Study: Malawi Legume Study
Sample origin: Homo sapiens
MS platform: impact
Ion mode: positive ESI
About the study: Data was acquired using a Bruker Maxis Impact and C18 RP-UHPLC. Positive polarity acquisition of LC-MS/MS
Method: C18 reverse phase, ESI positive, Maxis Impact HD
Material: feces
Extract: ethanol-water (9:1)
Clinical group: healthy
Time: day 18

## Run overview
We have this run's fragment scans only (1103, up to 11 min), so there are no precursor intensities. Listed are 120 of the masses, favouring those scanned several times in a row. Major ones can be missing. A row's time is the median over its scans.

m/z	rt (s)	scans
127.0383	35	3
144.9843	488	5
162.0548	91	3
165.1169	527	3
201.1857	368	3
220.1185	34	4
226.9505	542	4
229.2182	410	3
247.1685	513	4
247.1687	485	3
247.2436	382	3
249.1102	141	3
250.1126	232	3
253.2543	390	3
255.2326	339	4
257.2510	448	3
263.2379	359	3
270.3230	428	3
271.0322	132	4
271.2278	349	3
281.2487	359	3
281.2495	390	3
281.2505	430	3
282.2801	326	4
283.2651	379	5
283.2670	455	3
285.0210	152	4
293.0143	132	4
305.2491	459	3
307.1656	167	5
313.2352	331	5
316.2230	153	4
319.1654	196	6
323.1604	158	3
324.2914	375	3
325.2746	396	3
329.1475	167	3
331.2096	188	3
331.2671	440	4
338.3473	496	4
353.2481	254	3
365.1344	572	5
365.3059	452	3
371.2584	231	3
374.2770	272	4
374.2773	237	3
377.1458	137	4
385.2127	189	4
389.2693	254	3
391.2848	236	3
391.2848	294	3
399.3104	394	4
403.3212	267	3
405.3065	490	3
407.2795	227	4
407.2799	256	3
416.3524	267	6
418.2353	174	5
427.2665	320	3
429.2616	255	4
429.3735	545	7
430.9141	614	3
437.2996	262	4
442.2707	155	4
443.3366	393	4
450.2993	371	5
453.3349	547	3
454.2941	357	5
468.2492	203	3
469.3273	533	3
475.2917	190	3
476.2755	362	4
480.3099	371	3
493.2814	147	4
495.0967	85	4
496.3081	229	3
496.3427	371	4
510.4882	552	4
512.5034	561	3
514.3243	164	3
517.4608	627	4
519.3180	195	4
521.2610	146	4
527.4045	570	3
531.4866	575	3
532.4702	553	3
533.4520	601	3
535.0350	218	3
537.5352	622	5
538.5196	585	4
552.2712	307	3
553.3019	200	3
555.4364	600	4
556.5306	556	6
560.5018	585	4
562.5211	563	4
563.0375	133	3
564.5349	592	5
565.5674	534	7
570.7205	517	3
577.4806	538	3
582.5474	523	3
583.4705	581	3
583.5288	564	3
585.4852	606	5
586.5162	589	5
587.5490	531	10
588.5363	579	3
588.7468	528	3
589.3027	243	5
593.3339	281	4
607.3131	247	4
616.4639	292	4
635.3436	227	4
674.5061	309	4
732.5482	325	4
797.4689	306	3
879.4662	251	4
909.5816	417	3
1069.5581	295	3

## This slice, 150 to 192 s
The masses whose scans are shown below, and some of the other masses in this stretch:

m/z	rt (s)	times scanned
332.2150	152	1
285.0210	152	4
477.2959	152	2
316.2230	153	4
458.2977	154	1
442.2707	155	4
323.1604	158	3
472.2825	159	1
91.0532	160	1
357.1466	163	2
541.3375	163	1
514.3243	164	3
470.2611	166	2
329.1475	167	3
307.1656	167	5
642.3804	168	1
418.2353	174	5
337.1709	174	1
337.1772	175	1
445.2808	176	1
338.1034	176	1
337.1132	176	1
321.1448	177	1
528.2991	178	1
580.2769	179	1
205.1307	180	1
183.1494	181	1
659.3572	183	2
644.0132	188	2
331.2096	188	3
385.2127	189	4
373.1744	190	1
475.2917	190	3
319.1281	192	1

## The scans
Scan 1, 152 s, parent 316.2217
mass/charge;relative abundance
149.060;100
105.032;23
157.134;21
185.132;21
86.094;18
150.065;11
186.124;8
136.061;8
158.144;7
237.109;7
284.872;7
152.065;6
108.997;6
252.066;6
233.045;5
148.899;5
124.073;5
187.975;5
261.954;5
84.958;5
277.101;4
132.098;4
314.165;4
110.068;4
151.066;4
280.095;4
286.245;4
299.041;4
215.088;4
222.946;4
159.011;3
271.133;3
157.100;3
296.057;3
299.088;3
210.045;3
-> C15H30N3O4+; most likely C15H29N3O4 as [M+H]+. No structure assigned. This scan alone may not settle the call. (p = 0.87).
Peaks:
- 136.061 = C4H10NO4+
- 149.060 = C9H9O2+
- 157.134 = C8H17N2O+
- 185.132 = C14H17+
- 186.124 = C8H16N3O2+
Possible structures for C15H29N3O4 [M+H]+ (probability):
- Ala-Leu-Leu, CC(C)CC(NC(=O)C(CC(C)C)NC(=O)C(C)N)C(=O)O, p=0.10
- Ala-Leu-Ile, CCC(C)C(NC(=O)C(CC(C)C)NC(=O)C(C)N)C(=O)O, p=0.04
- Ala-Ile-Ile, CCC(C)C(NC(=O)C(NC(=O)C(C)N)C(C)CC)C(=O)O, p=0.03
- Ala-Ile-Leu, CCC(C)C(NC(=O)C(C)N)C(=O)NC(CC(C)C)C(=O)O, p=0.03
- not listed, p=0.80

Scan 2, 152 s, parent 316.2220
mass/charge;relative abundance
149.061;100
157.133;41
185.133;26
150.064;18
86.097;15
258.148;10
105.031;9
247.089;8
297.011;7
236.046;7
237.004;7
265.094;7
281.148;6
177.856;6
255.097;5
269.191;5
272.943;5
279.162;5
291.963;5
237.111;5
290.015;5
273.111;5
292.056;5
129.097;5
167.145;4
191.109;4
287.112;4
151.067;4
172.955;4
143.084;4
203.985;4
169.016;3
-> The ion is C15H30N3O4+. This scan alone may not settle the call. Much of the strong signal is not assigned to this ion.

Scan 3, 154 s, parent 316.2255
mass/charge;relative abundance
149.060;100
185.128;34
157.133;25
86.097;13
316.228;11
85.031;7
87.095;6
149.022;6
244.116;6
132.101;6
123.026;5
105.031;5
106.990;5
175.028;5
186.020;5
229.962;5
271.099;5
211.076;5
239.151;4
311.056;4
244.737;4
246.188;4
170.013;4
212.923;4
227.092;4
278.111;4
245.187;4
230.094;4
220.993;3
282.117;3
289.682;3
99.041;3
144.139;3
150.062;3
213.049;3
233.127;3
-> C15H30N3O4+; most likely C15H29N3O4 as [M+H]+. No structure assigned. This scan alone may not settle the call. (p = 0.81).
Peaks:
- 86.097 = C5H12N+
- 149.060 = C9H9O2+
- 157.133 = C8H17N2O+
- 185.128 = C9H17N2O2+
Possible structures for C15H29N3O4 [M+H]+ (probability):
- Ala-Leu-Leu, CC(C)CC(NC(=O)C(CC(C)C)NC(=O)C(C)N)C(=O)O, p=0.10
- Ala-Leu-Ile, CCC(C)C(NC(=O)C(CC(C)C)NC(=O)C(C)N)C(=O)O, p=0.04
- Ala-Ile-Ile, CCC(C)C(NC(=O)C(NC(=O)C(C)N)C(C)CC)C(=O)O, p=0.03
- Ala-Ile-Leu, CCC(C)C(NC(=O)C(C)N)C(=O)NC(CC(C)C)C(=O)O, p=0.03
- not listed, p=0.80

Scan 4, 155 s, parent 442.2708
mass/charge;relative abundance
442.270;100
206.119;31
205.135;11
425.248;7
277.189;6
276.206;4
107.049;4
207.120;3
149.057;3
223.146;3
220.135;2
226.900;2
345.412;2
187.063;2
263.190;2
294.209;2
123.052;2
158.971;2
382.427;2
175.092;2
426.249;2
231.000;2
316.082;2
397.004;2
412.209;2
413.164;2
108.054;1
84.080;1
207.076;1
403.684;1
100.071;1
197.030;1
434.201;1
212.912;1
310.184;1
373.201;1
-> Ion formula probably C25H36N3O4+. (p = 0.79).
Peaks:
- 84.080 = C5H10N+
- 107.049 = C7H7O+
- 205.135 = C12H17N2O+
- 206.119 = C12H16NO2+
- 207.076 = C10H11N2O3+
- 223.146 = C12H19N2O2+
- 276.206 = C16H26N3O+
- 442.270 = C25H36N3O4+ precursor

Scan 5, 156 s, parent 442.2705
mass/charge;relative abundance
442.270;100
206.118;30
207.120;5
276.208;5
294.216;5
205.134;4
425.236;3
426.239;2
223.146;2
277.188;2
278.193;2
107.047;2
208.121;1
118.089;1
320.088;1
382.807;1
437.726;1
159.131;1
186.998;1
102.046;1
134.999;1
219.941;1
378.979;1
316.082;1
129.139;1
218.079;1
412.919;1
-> C25H36N3O4+; most likely C25H35N3O4 as [M+H]+. No structure assigned. (p = 0.81). Likely class: Phenols.
Peaks:
- 205.134 = C12H17N2O+
- 206.118 = C12H16NO2+
- 223.146 = C12H19N2O2+
- 276.208 = C16H26N3O+
- 294.216 = C16H28N3O2+
- 426.239 = C24H32N3O4+ (CH4 lost)
- 442.270 = C25H36N3O4+ precursor
Possible structures for C25H35N3O4 [M+H]+ (probability):
- NCCCCN(CCCNC(=O)CCc1ccc(O)cc1)C(=O)CCc1ccc(O)cc1 (in silico), p=0.11
- O=C(CCc1ccc(O)cc1)NCCCCNCCCNC(=O)CCc1ccc(O)cc1 (in silico), p=0.05
- not listed, p=0.84

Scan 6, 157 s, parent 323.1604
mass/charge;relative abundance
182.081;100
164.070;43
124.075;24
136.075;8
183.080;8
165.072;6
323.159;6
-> Ion formula probably C16H23N2O5+. (p = 0.51).
Peaks:
- 124.075 = C7H10NO+
- 136.075 = C8H10NO+
- 164.070 = C9H10NO2+
- 182.081 = C9H12NO3+
- 183.080 = C13H11O+
- 323.159 = C16H23N2O5+ precursor

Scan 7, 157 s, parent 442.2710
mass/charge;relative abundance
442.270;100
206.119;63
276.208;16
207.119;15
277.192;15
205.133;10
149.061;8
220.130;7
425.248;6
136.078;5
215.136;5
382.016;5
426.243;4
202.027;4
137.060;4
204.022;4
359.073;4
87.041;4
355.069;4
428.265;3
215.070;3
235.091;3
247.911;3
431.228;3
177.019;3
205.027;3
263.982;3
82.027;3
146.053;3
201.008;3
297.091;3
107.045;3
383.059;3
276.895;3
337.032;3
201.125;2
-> Ion formula probably C25H36N3O4+. (p = 0.55).
Peaks:
- 107.045 = C2H7N2O3+
- 137.060 = C8H9O2+
- 177.019 = C9H5O4+
- 205.133 = C12H17N2O+
- 206.119 = C12H16NO2+
- 207.119 = C16H15+
- 215.070 = C13H11O3+
- 220.130 = C8H18N3O4+
- 276.208 = C16H26N3O+
- 277.192 = C16H25N2O2+
- 442.270 = C25H36N3O4+ precursor

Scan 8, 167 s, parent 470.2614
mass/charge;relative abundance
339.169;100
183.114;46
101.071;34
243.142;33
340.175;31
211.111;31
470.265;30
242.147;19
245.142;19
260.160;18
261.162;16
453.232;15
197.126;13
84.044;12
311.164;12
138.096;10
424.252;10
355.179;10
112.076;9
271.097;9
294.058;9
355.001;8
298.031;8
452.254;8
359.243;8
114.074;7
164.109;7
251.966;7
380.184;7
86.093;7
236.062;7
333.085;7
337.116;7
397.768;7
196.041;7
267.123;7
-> Ion formula probably C21H36N5O7+. (p = 0.61).
Peaks:
- 84.044 = C4H6NO+
- 101.071 = C4H9N2O+
- 112.076 = C6H10NO+
- 183.114 = C9H15N2O2+
- 197.126 = C5H17N4O4+
- 236.062 = C5H10N5O6+
- 242.147 = C6H20N5O5+
- 260.160 = C11H22N3O4+
- 267.123 = C14H19O5+
- 355.179 = C19H23N4O3+
- 380.184 = C18H26N3O6+ (C3H10N2O lost)
- 452.254 = C21H34N5O6+ (H2O lost)
- 453.232 = C21H33N4O7+ (NH3 lost)
- 470.265 = C21H36N5O7+ precursor

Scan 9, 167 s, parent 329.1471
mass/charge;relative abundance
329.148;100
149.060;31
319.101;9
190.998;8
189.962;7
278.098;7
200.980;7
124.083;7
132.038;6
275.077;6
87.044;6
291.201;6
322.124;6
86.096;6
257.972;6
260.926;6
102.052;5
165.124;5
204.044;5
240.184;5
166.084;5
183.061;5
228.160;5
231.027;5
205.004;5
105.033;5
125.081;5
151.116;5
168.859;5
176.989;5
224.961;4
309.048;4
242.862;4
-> Small ions: 87.044 C4H7O2+, 86.096 C5H12N+. Possible markers: 86.096 (leucine or isoleucine immonium).

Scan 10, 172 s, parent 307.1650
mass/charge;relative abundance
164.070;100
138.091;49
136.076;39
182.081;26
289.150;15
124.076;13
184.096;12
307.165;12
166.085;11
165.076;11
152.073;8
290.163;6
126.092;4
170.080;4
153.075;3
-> The ion is C16H23N2O4+. (p = 0.99).
Peaks:
- 124.076 = C7H10NO+
- 126.092 = C7H12NO+
- 136.076 = C8H10NO+
- 138.091 = C8H12NO+
- 164.070 = C9H10NO2+
- 182.081 = C9H12NO3+
- 184.096 = C9H14NO3+
- 307.165 = C16H23N2O4+ precursor

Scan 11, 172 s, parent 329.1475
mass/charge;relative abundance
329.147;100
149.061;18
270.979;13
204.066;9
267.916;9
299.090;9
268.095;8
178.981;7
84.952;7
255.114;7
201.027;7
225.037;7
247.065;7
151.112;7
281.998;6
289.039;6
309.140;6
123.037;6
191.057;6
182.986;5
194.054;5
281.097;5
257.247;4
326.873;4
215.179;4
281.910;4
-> Ion formula probably C18H21N2O4+. This scan alone may not settle the call.

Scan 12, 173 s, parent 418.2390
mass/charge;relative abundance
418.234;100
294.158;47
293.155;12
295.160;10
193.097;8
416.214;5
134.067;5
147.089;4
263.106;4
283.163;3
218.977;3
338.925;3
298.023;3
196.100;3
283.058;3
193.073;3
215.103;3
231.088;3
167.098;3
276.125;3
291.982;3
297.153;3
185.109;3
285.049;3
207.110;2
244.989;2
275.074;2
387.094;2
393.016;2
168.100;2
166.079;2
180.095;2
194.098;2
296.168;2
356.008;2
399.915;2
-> Ion formula probably C23H28N7O+. This scan alone may not settle the call. (p = 0.51).
Peaks:
- 185.109 = C12H13N2+
- 215.103 = C10H11N6+
- 276.125 = C16H14N5+
- 418.234 = C23H28N7O+ precursor
Possible structures for C23H27N7O [M+H]+ (probability):
- O=C1NCC2(CCCC2)n2c1cc1cnc(Nc3ccc(N4CCCCC4)cn3)nc12, p=0.09
- [C-]#[N+]c1c(C2CCNCC2)cc(Nc2cc(C)[nH]n2)nc1NCCOc1ccccc1, p=0.04
- not listed, p=0.87

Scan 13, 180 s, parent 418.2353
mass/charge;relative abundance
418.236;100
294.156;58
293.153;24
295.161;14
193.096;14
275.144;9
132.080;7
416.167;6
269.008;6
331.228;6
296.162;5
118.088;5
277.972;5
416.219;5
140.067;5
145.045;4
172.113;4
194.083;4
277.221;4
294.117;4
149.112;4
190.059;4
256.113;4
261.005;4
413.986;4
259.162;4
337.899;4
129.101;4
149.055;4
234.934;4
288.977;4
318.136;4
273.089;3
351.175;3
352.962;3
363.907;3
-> Ion formula probably C23H28N7O+.

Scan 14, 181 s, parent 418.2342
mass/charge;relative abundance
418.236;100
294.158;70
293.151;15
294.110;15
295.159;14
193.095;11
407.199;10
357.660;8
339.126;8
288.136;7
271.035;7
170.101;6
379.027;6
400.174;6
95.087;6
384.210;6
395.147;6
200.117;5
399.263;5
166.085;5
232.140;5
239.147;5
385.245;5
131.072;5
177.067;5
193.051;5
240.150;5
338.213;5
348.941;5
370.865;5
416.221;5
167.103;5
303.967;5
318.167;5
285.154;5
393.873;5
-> C23H28N7O+; most likely C23H27N7O as [M+H]+. No structure assigned. This scan alone may not settle the call. (p = 0.70).
Peaks:
- 95.087 = C7H11+
- 200.117 = C12H14N3+
- 240.150 = C15H18N3+
- 293.151 = C16H17N6+
- 294.110 = C14H12N7O+
- 418.236 = C23H28N7O+ precursor
Possible structures for C23H27N7O [M+H]+ (probability):
- O=C1NCC2(CCCC2)n2c1cc1cnc(Nc3ccc(N4CCCCC4)cn3)nc12, p=0.13
- [C-]#[N+]c1c(C2CCNCC2)cc(Nc2cc(C)[nH]n2)nc1NCCOc1ccccc1, p=0.05
- not listed, p=0.82

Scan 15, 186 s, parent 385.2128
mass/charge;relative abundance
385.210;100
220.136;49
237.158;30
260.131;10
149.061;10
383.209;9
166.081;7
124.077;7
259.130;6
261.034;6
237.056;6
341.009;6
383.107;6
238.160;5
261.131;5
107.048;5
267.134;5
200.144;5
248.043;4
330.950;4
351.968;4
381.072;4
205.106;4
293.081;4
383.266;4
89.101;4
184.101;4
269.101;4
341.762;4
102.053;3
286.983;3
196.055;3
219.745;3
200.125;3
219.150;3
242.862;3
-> Ion formula probably C22H29N2O4+.

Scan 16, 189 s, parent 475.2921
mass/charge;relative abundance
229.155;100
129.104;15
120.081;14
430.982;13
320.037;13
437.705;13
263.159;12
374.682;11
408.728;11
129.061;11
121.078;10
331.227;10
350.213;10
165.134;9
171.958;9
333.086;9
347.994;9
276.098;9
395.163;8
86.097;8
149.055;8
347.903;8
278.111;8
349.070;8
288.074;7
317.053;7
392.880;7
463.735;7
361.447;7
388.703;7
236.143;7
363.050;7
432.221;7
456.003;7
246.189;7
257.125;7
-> Ion formula probably C25H39N4O5+. (p = 0.60).
Peaks:
- 86.097 = C5H12N+
- 120.081 = C8H10N+
- 149.055 = C4H9N2O4+
- 165.134 = C5H17N4O2+
- 229.155 = C11H21N2O3+
- 236.143 = C17H18N+
- 257.125 = C10H17N4O4+
- 263.159 = C11H23N2O5+
- 276.098 = C13H14N3O4+
- 331.227 = C21H31O3+
- 350.213 = C23H28NO2+

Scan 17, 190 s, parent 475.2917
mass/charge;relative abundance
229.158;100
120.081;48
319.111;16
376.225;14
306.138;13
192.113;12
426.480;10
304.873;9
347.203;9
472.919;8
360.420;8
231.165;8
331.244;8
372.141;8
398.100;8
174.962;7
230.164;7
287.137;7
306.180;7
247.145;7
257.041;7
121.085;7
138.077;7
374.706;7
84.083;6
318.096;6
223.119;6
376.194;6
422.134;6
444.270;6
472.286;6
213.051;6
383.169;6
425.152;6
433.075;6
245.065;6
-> Ion formula probably C25H39N4O5+. (p = 0.69).
Peaks:
- 120.081 = C8H10N+
- 138.077 = C4H12NO4+
- 192.113 = C10H14N3O+
- 213.051 = C8H9N2O5+
- 223.119 = C10H15N4O2+
- 229.158 = C16H21O+
- 245.065 = C11H9N4O3+
- 247.145 = C14H19N2O2+
- 306.180 = C16H24N3O3+
- 376.225 = C20H30N3O4+ (C5H9NO lost)

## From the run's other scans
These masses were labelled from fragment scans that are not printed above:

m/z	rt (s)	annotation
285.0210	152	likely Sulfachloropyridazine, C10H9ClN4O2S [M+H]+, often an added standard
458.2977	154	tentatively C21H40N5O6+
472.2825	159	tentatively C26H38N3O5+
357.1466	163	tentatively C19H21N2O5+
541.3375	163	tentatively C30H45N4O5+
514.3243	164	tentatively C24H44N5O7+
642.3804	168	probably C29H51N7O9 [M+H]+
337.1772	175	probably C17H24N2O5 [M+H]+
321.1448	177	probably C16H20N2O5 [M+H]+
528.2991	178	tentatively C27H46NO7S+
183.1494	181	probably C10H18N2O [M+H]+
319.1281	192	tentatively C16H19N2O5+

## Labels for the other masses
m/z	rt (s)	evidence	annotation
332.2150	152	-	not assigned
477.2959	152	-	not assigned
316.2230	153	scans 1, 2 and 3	probably C15H29N3O4 [M+H]+
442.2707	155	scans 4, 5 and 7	probably C25H35N3O4 [M+H]+
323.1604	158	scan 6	tentatively C16H23N2O5+
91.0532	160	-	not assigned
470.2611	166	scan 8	tentatively C21H36N5O7+
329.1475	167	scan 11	tentatively C18H21N2O4+
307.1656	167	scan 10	C16H23N2O4+
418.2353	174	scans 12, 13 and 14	probably C23H27N7O [M+H]+
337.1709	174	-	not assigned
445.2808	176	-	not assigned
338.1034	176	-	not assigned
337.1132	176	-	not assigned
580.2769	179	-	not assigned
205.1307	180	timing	probably [M+Na]+ of the molecule that gives 183.1494 (C10H18N2O)
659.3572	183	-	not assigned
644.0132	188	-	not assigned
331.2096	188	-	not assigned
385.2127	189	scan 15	tentatively C22H29N2O4+
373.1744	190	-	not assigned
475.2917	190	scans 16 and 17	tentatively C25H39N4O5+

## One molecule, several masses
- At 181 s, 2 masses probably come from one molecule, C10H18N2O: 183.1494 [M+H]+ and 205.1307 [M+Na]+.